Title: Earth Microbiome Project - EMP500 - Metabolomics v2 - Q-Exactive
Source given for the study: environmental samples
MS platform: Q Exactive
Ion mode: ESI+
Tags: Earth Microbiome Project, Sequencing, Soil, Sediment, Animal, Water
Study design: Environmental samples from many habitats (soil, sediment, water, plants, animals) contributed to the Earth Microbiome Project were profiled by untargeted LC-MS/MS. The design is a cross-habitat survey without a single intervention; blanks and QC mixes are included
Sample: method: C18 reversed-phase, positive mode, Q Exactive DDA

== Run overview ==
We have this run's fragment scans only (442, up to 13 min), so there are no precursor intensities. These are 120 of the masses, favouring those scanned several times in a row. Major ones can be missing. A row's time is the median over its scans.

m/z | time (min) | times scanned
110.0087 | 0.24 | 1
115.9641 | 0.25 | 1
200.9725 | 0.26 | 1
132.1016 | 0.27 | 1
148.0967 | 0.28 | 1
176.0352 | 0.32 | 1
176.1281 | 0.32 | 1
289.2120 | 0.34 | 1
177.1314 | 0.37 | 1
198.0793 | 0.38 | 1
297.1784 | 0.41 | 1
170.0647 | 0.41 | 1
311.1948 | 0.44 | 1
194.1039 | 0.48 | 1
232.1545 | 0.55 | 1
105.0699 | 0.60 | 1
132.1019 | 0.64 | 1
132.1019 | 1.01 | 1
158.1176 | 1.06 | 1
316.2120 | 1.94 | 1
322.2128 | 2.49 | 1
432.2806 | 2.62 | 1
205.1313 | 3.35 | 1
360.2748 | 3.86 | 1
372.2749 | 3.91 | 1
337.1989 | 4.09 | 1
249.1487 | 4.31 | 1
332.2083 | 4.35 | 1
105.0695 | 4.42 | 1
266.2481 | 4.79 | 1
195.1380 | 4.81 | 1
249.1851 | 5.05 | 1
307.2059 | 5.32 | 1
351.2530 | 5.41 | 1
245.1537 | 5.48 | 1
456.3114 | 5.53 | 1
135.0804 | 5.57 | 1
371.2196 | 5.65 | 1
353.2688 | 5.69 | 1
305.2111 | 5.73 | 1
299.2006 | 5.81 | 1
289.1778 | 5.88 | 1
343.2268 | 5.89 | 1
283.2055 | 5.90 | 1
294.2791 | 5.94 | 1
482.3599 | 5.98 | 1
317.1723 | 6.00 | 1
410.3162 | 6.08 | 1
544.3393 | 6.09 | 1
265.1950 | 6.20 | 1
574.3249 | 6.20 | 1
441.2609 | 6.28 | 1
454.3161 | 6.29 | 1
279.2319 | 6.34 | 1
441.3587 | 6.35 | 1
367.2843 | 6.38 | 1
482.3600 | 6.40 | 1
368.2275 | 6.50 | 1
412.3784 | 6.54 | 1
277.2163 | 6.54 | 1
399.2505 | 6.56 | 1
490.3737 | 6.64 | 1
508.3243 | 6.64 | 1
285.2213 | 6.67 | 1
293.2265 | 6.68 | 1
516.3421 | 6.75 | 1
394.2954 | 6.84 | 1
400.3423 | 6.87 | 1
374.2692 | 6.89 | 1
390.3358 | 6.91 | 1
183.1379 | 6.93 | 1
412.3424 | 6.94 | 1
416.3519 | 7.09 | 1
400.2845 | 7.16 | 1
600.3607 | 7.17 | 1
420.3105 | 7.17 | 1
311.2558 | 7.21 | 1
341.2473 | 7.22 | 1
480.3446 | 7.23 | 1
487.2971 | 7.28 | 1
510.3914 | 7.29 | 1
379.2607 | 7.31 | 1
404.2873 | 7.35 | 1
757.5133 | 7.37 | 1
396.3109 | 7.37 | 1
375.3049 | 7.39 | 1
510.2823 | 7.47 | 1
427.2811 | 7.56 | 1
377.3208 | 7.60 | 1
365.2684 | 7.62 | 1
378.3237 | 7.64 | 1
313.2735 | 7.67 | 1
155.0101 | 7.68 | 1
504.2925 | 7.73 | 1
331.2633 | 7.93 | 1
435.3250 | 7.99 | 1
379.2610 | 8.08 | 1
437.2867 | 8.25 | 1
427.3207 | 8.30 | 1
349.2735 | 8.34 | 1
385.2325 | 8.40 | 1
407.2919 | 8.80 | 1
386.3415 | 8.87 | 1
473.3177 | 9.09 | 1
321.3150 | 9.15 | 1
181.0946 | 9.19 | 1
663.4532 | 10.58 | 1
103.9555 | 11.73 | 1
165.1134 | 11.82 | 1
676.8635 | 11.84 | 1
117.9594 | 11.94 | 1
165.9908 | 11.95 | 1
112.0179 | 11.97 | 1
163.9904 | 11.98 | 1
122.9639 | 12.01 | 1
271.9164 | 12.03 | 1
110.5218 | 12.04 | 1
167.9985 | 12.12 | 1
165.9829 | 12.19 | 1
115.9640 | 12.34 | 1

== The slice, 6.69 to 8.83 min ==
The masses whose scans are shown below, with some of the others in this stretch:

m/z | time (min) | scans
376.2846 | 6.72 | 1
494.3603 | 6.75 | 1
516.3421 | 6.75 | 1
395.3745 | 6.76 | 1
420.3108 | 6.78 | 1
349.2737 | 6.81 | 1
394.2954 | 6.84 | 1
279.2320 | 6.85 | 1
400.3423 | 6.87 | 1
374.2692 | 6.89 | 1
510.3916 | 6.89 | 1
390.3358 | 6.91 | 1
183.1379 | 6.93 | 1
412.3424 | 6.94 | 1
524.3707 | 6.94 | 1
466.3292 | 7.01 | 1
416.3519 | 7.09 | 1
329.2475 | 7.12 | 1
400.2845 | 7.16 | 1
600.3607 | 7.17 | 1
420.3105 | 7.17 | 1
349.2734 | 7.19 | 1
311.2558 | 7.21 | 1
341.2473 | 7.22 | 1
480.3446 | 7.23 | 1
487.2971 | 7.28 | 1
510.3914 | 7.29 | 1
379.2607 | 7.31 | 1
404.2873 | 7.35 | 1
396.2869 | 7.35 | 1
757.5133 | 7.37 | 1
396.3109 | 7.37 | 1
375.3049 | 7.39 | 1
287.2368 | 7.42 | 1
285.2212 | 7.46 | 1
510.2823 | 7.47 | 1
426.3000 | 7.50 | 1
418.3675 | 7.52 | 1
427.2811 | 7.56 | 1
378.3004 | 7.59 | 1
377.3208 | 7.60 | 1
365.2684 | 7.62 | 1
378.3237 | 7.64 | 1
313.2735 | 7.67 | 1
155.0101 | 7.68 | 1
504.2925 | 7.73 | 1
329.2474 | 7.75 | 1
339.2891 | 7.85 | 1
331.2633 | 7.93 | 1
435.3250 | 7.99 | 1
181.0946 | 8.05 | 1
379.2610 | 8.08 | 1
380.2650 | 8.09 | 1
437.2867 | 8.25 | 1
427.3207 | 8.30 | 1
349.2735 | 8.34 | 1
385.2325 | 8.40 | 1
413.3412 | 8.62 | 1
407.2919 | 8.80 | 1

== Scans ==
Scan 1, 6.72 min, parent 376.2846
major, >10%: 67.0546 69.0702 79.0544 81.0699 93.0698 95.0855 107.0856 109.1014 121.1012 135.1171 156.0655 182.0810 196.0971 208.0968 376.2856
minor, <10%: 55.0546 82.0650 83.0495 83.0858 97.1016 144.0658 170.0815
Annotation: The ion is C23H38NO3+.
Assigned peaks:
- m/z 55.0546 C4H7+
- m/z 67.0546 C5H7+
- m/z 69.0702 C5H9+
- m/z 79.0544 C6H7+
- m/z 81.0699 C6H9+
- m/z 82.0650 C5H8N+
- m/z 83.0495 C5H7O+
- m/z 83.0858 C6H11+
- m/z 93.0698 C7H9+
- m/z 95.0855 C7H11+
- m/z 97.1016 C7H13+
- m/z 107.0856 C8H11+
- m/z 109.1014 C8H13+
- m/z 121.1012 C9H13+
- m/z 135.1171 C10H15+
- m/z 144.0658 C6H10NO3+
- m/z 156.0655 C7H10NO3+
- m/z 170.0815 C8H12NO3+
- m/z 182.0810 C9H12NO3+
- m/z 196.0971 C10H14NO3+
- m/z 208.0968 C11H14NO3+
- m/z 376.2856 C23H38NO3+ (precursor)

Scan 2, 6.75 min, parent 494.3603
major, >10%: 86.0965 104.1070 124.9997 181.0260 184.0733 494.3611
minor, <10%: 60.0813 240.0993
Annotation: [M+H]+ of LPC O-17:1, C25H52NO6P.
Assigned peaks:
- m/z 60.0813 C3H10N+
- m/z 86.0965 C5H12N+
- m/z 104.1070 C5H14NO+
- m/z 124.9997 C2H6O4P+
- m/z 181.0260 C5H10O5P+
- m/z 184.0733 C5H15NO4P+
- m/z 240.0993 C8H19NO5P+
- m/z 494.3611 C25H53NO6P+ (precursor)

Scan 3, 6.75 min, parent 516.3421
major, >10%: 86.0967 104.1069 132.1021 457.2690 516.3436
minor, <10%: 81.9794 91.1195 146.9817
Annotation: Elutes with scan 2, and the two masses fit one molecule, C25H52NO6P, as [M+H]+ there and [M+Na]+ here. The ion is then C25H52NNaO6P+.
Assigned peaks:
- m/z 86.0967 C5H12N+
- m/z 104.1069 C5H14NO+
- m/z 132.1021 C6H14NO2+
- m/z 146.9817 C2H5NaO4P+
- m/z 457.2690 C22H43NaO6P+ loss of C3H9N
- m/z 516.3436 C25H52NNaO6P+ (precursor)

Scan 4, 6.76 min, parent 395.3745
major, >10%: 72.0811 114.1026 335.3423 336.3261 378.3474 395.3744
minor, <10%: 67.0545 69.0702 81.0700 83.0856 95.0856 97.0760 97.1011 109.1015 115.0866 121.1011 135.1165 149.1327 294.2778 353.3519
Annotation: Likely formula C23H46N4O ([M+H]+, ion C23H47N4O+).
Assigned peaks:
- m/z 67.0545 C5H7+
- m/z 69.0702 C5H9+
- m/z 72.0811 C4H10N+
- m/z 81.0700 C6H9+
- m/z 83.0856 C6H11+
- m/z 95.0856 C7H11+
- m/z 97.0760 C5H9N2+
- m/z 97.1011 C7H13+
- m/z 114.1026 C5H12N3+
- m/z 115.0866 C5H11N2O+
- m/z 121.1011 C9H13+
- m/z 135.1165 C10H15+
- m/z 335.3423 C22H43N2+ loss of CH4N2O
- m/z 336.3261 C22H42NO+ loss of CH5N3
- m/z 378.3474 C23H44N3O+ loss of NH3
- m/z 395.3744 C23H47N4O+ (precursor)

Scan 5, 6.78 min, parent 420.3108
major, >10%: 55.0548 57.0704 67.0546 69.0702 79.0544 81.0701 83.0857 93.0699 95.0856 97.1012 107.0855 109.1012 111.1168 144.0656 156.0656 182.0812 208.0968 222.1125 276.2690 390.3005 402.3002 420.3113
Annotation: The ion is C25H42NO4+.
Assigned peaks:
- m/z 55.0548 C4H7+
- m/z 57.0704 C4H9+
- m/z 67.0546 C5H7+
- m/z 69.0702 C5H9+
- m/z 79.0544 C6H7+
- m/z 81.0701 C6H9+
- m/z 83.0857 C6H11+
- m/z 93.0699 C7H9+
- m/z 95.0856 C7H11+
- m/z 97.1012 C7H13+
- m/z 107.0855 C8H11+
- m/z 109.1012 C8H13+
- m/z 111.1168 C8H15+
- m/z 144.0656 C6H10NO3+
- m/z 156.0656 C7H10NO3+
- m/z 182.0812 C9H12NO3+
- m/z 208.0968 C11H14NO3+
- m/z 222.1125 C12H16NO3+
- m/z 276.2690 C19H34N+
- m/z 390.3005 C24H40NO3+ loss of CH2O
- m/z 402.3002 C25H40NO3+ loss of H2O
- m/z 420.3113 C25H42NO4+ (precursor)

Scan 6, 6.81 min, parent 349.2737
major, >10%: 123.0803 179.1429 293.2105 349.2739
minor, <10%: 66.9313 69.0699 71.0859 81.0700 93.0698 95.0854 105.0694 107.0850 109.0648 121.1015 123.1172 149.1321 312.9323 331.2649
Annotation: The ion is C22H37O3+.
Assigned peaks:
- m/z 69.0699 C5H9+
- m/z 71.0859 C5H11+
- m/z 81.0700 C6H9+
- m/z 93.0698 C7H9+
- m/z 95.0854 C7H11+
- m/z 105.0694 C8H9+
- m/z 107.0850 C8H11+
- m/z 109.0648 C7H9O+
- m/z 121.1015 C9H13+
- m/z 123.0803 C8H11O+
- m/z 123.1172 C9H15+
- m/z 149.1321 C11H17+
- m/z 179.1429 C12H19O+
- m/z 293.2105 C18H29O3+ loss of C4H8
- m/z 349.2739 C22H37O3+ (precursor)

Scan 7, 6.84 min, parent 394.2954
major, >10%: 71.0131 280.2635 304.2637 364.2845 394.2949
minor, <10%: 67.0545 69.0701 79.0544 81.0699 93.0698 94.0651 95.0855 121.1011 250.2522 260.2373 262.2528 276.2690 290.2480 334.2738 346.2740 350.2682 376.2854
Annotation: The ion is C23H40NO4+.
Assigned peaks:
- m/z 67.0545 C5H7+
- m/z 69.0701 C5H9+
- m/z 71.0131 C3H3O2+
- m/z 79.0544 C6H7+
- m/z 81.0699 C6H9+
- m/z 93.0698 C7H9+
- m/z 94.0651 C6H8N+
- m/z 95.0855 C7H11+
- m/z 121.1011 C9H13+
- m/z 250.2522 C17H32N+
- m/z 260.2373 C18H30N+
- m/z 262.2528 C18H32N+
- m/z 276.2690 C19H34N+
- m/z 280.2635 C18H34NO+
- m/z 290.2480 C19H32NO+
- m/z 304.2637 C20H34NO+ loss of C3H6O3
- m/z 334.2738 C21H36NO2+ loss of C2H4O2
- m/z 346.2740 C22H36NO2+ loss of CH4O2
- m/z 350.2682 C21H36NO3+ loss of C2H4O
- m/z 364.2845 C22H38NO3+ loss of CH2O
- m/z 376.2854 C23H38NO3+ loss of H2O
- m/z 394.2949 C23H40NO4+ (precursor)

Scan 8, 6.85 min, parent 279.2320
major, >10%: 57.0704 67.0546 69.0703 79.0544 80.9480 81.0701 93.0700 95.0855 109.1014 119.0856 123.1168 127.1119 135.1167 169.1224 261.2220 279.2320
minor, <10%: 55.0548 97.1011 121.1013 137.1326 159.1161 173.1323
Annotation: The ion is C18H31O2+.
Assigned peaks:
- m/z 55.0548 C4H7+
- m/z 57.0704 C4H9+
- m/z 67.0546 C5H7+
- m/z 69.0703 C5H9+
- m/z 79.0544 C6H7+
- m/z 81.0701 C6H9+
- m/z 93.0700 C7H9+
- m/z 95.0855 C7H11+
- m/z 97.1011 C7H13+
- m/z 109.1014 C8H13+
- m/z 119.0856 C9H11+
- m/z 121.1013 C9H13+
- m/z 123.1168 C9H15+
- m/z 127.1119 C8H15O+
- m/z 135.1167 C10H15+
- m/z 137.1326 C10H17+
- m/z 169.1224 C10H17O2+
- m/z 261.2220 C18H29O+ loss of H2O
- m/z 279.2320 C18H31O2+ (precursor)

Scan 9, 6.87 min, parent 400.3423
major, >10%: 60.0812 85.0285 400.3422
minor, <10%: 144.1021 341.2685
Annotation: The ion is C23H46NO4+.
Assigned peaks:
- m/z 60.0812 C3H10N+
- m/z 85.0285 C4H5O2+
- m/z 341.2685 C20H37O4+ loss of C3H9N
- m/z 400.3422 C23H46NO4+ (precursor)

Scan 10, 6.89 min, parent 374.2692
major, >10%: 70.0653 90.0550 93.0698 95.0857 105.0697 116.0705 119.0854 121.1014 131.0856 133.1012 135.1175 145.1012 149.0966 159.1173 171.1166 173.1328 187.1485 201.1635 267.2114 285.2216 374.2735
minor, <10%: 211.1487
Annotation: A weak lead: FA 20:5 amide of alanine, C23H35NO3, [M+H]+.
Assigned peaks:
- m/z 70.0653 C4H8N+
- m/z 90.0550 C3H8NO2+
- m/z 93.0698 C7H9+
- m/z 95.0857 C7H11+
- m/z 105.0697 C8H9+
- m/z 116.0705 C5H10NO2+
- m/z 119.0854 C9H11+
- m/z 121.1014 C9H13+
- m/z 131.0856 C10H11+
- m/z 133.1012 C10H13+
- m/z 135.1175 C10H15+
- m/z 145.1012 C11H13+
- m/z 149.0966 C10H13O+
- m/z 159.1173 C12H15+
- m/z 171.1166 C13H15+
- m/z 173.1328 C13H17+
- m/z 187.1485 C14H19+
- m/z 201.1635 C15H21+
- m/z 211.1487 C16H19+
- m/z 267.2114 C20H27+
- m/z 285.2216 C20H29O+ loss of C3H7NO2

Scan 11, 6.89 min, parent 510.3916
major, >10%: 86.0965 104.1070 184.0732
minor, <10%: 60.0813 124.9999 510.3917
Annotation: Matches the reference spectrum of LPC O-18:0: C26H56NO6P, ion [M+H]+.
Assigned peaks:
- m/z 60.0813 C3H10N+
- m/z 86.0965 C5H12N+
- m/z 104.1070 C5H14NO+
- m/z 124.9999 C2H6O4P+
- m/z 184.0732 C5H15NO4P+
- m/z 510.3917 C26H57NO6P+ (precursor)

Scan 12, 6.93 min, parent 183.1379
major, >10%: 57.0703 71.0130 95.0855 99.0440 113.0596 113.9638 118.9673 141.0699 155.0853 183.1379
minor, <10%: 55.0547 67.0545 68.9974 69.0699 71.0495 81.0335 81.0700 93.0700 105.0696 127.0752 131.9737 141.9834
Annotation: The ion is C11H19O2+.
Assigned peaks:
- m/z 55.0547 C4H7+
- m/z 57.0703 C4H9+
- m/z 67.0545 C5H7+
- m/z 68.9974 C3HO2+
- m/z 69.0699 C5H9+
- m/z 71.0130 C3H3O2+
- m/z 71.0495 C4H7O+
- m/z 81.0335 C5H5O+
- m/z 81.0700 C6H9+
- m/z 93.0700 C7H9+ loss of C4H10O2
- m/z 95.0855 C7H11+ loss of C4H8O2
- m/z 99.0440 C5H7O2+ loss of C6H12
- m/z 105.0696 C8H9+
- m/z 113.0596 C6H9O2+ loss of C5H10
- m/z 127.0752 C7H11O2+ loss of C4H8
- m/z 183.1379 C11H19O2+ (precursor)

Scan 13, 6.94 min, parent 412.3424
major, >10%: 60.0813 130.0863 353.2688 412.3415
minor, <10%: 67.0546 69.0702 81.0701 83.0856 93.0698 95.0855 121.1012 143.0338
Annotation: The ion is C24H46NO4+.
Assigned peaks:
- m/z 60.0813 C3H10N+
- m/z 69.0702 C5H9+
- m/z 81.0701 C6H9+
- m/z 83.0856 C6H11+
- m/z 95.0855 C7H11+
- m/z 121.1012 C9H13+
- m/z 130.0863 C6H12NO2+
- m/z 143.0338 C6H7O4+
- m/z 353.2688 C21H37O4+ loss of C3H9N
- m/z 412.3415 C24H46NO4+ (precursor)

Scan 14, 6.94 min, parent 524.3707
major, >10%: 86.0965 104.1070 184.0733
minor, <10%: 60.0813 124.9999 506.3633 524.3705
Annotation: Lipid: LPC 18:0 (C26H54NO7P, [M+H]+). The spectrum gives chain length, not branching or attachment site.
Assigned peaks:
- m/z 60.0813 C3H10N+
- m/z 86.0965 C5H12N+
- m/z 104.1070 C5H14NO+
- m/z 124.9999 C2H6O4P+
- m/z 184.0733 C5H15NO4P+
- m/z 524.3705 C26H55NO7P+ (precursor)

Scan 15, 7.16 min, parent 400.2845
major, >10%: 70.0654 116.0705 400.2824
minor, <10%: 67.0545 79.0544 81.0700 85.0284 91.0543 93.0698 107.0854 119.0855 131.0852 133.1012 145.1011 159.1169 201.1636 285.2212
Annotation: The ion is C25H38NO3+.
Assigned peaks:
- m/z 70.0654 C4H8N+
- m/z 81.0700 C6H9+
- m/z 85.0284 C4H5O2+
- m/z 91.0543 C7H7+
- m/z 93.0698 C7H9+
- m/z 116.0705 C5H10NO2+
- m/z 201.1636 C15H21+
- m/z 285.2212 C20H29O+
- m/z 400.2824 C25H38NO3+ (precursor)

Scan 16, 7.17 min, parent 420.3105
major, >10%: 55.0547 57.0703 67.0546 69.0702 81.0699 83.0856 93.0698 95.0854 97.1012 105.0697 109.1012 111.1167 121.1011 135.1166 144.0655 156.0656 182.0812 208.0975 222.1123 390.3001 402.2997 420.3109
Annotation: The ion is C25H42NO4+.
Assigned peaks:
- m/z 55.0547 C4H7+
- m/z 57.0703 C4H9+
- m/z 67.0546 C5H7+
- m/z 69.0702 C5H9+
- m/z 81.0699 C6H9+
- m/z 83.0856 C6H11+
- m/z 93.0698 C7H9+
- m/z 95.0854 C7H11+
- m/z 97.1012 C7H13+
- m/z 105.0697 C8H9+
- m/z 109.1012 C8H13+
- m/z 111.1167 C8H15+
- m/z 121.1011 C9H13+
- m/z 135.1166 C10H15+
- m/z 144.0655 C6H10NO3+
- m/z 156.0656 C7H10NO3+
- m/z 182.0812 C9H12NO3+
- m/z 208.0975 C11H14NO3+
- m/z 222.1123 C12H16NO3+
- m/z 390.3001 C24H40NO3+ loss of CH2O
- m/z 402.2997 C25H40NO3+ loss of H2O
- m/z 420.3109 C25H42NO4+ (precursor)

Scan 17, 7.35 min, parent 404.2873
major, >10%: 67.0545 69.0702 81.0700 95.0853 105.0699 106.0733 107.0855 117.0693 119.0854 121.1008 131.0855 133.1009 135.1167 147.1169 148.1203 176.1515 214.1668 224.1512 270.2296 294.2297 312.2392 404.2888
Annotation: Best ion formula, uncertain: C25H39O4+. What was isolated is the M+1 isotope of that ion.

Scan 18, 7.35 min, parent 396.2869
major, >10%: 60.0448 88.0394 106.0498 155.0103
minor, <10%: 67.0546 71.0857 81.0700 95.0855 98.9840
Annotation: The ion is C19H43NO5P+. A better scan would help confirm this.

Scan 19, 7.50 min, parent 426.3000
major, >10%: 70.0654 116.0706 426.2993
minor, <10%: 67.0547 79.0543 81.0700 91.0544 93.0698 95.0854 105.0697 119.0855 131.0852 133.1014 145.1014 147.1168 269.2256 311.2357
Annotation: Likely formula C27H39NO3 ([M+H]+, ion C27H40NO3+). Class: Carboxylic acids and derivatives.
Assigned peaks:
- m/z 70.0654 C4H8N+
- m/z 81.0700 C6H9+
- m/z 91.0544 C7H7+
- m/z 93.0698 C7H9+
- m/z 116.0706 C5H10NO2+
- m/z 145.1014 C11H13+
- m/z 426.2993 C27H40NO3+ (precursor)

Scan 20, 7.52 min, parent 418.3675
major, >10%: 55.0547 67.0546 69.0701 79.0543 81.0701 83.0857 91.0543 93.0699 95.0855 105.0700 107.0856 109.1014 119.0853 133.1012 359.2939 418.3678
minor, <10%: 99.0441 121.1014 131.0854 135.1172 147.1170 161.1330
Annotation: The ion is C27H48NO2+. Class: Organonitrogen compounds.
Assigned peaks:
- m/z 55.0547 C4H7+
- m/z 67.0546 C5H7+
- m/z 69.0701 C5H9+
- m/z 79.0543 C6H7+
- m/z 81.0701 C6H9+
- m/z 83.0857 C6H11+
- m/z 91.0543 C7H7+
- m/z 93.0699 C7H9+
- m/z 95.0855 C7H11+
- m/z 99.0441 C5H7O2+
- m/z 105.0700 C8H9+
- m/z 107.0856 C8H11+
- m/z 109.1014 C8H13+
- m/z 119.0853 C9H11+
- m/z 121.1014 C9H13+
- m/z 131.0854 C10H11+
- m/z 133.1012 C10H13+
- m/z 135.1172 C10H15+
- m/z 147.1170 C11H15+
- m/z 161.1330 C12H17+
- m/z 359.2939 C24H39O2+ loss of C3H9N
- m/z 418.3678 C27H48NO2+ (precursor)

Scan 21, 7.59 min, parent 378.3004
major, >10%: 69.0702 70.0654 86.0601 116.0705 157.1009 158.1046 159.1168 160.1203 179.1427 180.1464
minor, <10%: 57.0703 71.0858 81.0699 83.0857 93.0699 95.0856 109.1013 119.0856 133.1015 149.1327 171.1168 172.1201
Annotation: The ion is C23H40NO3+. Class: Carboxylic acids and derivatives.
Assigned peaks:
- m/z 57.0703 C4H9+
- m/z 69.0702 C5H9+
- m/z 70.0654 C4H8N+
- m/z 71.0858 C5H11+
- m/z 81.0699 C6H9+
- m/z 83.0857 C6H11+
- m/z 86.0601 C4H8NO+
- m/z 93.0699 C7H9+
- m/z 95.0856 C7H11+
- m/z 109.1013 C8H13+
- m/z 116.0705 C5H10NO2+
- m/z 119.0856 C9H11+
- m/z 133.1015 C10H13+
- m/z 149.1327 C11H17+
- m/z 157.1009 C12H13+
- m/z 159.1168 C12H15+
- m/z 171.1168 C13H15+
- m/z 179.1427 C12H19O+

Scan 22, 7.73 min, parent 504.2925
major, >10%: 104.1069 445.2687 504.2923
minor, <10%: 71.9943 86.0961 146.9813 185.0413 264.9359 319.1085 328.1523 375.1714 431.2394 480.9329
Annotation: Low-mass fragments fit 104.1069 C5H14NO+, 86.0961 C5H12N+. Possible markers: 104.1069 (choline), 86.0961 (leucine or isoleucine immonium). No confident formula. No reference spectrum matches.

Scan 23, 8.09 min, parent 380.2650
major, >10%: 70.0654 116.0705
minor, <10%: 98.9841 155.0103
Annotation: Low-mass fragments fit 116.0705 C5H10NO2+, 70.0654 C4H8N+. Possible markers: 70.0654 (proline immonium). Formula candidates: C18H38NO7+, score 0.57. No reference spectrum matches.

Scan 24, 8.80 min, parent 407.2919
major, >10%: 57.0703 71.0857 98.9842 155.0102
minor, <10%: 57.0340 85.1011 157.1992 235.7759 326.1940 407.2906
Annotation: Likely formula C21H43O5P ([M+H]+, ion C21H44O5P+). Class: Organic phosphoric acids and derivatives.
Assigned peaks:
- m/z 57.0340 C3H5O+
- m/z 57.0703 C4H9+
- m/z 71.0857 C5H11+
- m/z 85.1011 C6H13+
- m/z 98.9842 H4O4P+
- m/z 155.0102 C3H8O5P+
- m/z 407.2906 C21H44O5P+ (precursor)
Possible structures for C21H43O5P [M+H]+ (probability):
- CCCCCCCCCCCCCCCCCCOCC1COP(=O)(O)O1: 0.25
- CCCCCCCCCCCCCCCCCCOP1(=O)OCC(CO)O1 (in silico): 0.05
- other: 0.70

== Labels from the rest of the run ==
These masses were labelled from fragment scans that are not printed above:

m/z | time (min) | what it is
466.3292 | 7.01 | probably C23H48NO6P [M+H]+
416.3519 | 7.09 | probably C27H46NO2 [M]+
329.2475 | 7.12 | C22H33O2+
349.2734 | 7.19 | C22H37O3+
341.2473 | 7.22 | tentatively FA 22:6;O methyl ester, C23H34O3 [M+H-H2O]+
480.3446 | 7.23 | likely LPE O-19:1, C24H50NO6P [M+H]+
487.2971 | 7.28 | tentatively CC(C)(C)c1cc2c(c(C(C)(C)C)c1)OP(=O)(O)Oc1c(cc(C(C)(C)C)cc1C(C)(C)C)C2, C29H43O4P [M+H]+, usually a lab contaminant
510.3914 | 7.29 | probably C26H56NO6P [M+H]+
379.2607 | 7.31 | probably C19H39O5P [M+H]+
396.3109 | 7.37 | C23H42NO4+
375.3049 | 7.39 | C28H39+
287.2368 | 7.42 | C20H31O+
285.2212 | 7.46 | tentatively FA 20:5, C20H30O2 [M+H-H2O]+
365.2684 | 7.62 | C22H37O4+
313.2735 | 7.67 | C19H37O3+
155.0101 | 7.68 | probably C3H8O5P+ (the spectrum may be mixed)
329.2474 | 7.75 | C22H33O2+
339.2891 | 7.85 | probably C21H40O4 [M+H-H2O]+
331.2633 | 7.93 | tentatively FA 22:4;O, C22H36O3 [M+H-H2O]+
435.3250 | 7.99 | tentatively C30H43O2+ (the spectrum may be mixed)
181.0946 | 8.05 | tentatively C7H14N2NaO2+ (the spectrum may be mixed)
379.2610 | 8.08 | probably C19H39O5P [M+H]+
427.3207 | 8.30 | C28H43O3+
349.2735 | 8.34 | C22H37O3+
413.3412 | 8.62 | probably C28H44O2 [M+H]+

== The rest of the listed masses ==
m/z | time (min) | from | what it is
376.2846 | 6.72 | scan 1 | C23H38NO3+
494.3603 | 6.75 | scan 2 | LPC O-17:1, C25H52NO6P [M+H]+
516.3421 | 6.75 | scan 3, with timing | probably [M+Na]+ of the molecule that gives 494.3603 (LPC O-17:1)
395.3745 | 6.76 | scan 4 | probably C23H46N4O [M+H]+
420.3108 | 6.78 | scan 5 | C25H42NO4+
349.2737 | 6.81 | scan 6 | C22H37O3+
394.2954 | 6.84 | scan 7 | C23H40NO4+
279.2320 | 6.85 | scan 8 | C18H31O2+
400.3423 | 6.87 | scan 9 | C23H46NO4+
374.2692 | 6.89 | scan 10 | tentatively FA 20:5 amide of alanine, C23H35NO3 [M+H]+
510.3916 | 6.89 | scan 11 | putatively LPC O-18:0, C26H56NO6P [M+H]+
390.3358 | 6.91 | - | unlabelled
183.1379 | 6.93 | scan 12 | C11H19O2+
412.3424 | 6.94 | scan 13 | C24H46NO4+
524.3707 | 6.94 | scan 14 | LPC 18:0, C26H54NO7P [M+H]+
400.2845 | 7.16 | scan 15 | C25H38NO3+
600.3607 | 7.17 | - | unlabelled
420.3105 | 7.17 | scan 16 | C25H42NO4+
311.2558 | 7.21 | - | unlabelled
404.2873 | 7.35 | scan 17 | perhaps an isotope peak of C25H39O4+
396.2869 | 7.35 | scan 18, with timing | probably [M+NH4]+ of the molecule that gives 379.2607 (C19H39O5P)
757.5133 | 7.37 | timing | probably [2M+H]+ of the molecule that gives 379.2607 (C19H39O5P)
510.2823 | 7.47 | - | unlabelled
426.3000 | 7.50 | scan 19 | probably C27H39NO3 [M+H]+
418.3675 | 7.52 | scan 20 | C27H48NO2+
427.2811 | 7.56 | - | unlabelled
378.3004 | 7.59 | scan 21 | C23H40NO3+
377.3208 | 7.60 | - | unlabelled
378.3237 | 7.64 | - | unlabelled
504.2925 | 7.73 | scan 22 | unlabelled
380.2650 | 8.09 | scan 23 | unlabelled
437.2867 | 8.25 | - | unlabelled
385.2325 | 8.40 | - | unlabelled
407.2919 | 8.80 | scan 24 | probably C21H43O5P [M+H]+

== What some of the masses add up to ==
- At 6.75 min, 2 masses probably come from one molecule, LPC O-17:1 (C25H52NO6P): 494.3603 [M+H]+ and 516.3421 [M+Na]+.
- At 7.31 min, 3 masses probably come from one molecule, C19H39O5P: 379.2607 [M+H]+, 396.2869 [M+NH4]+ and 757.5133 [2M+H]+.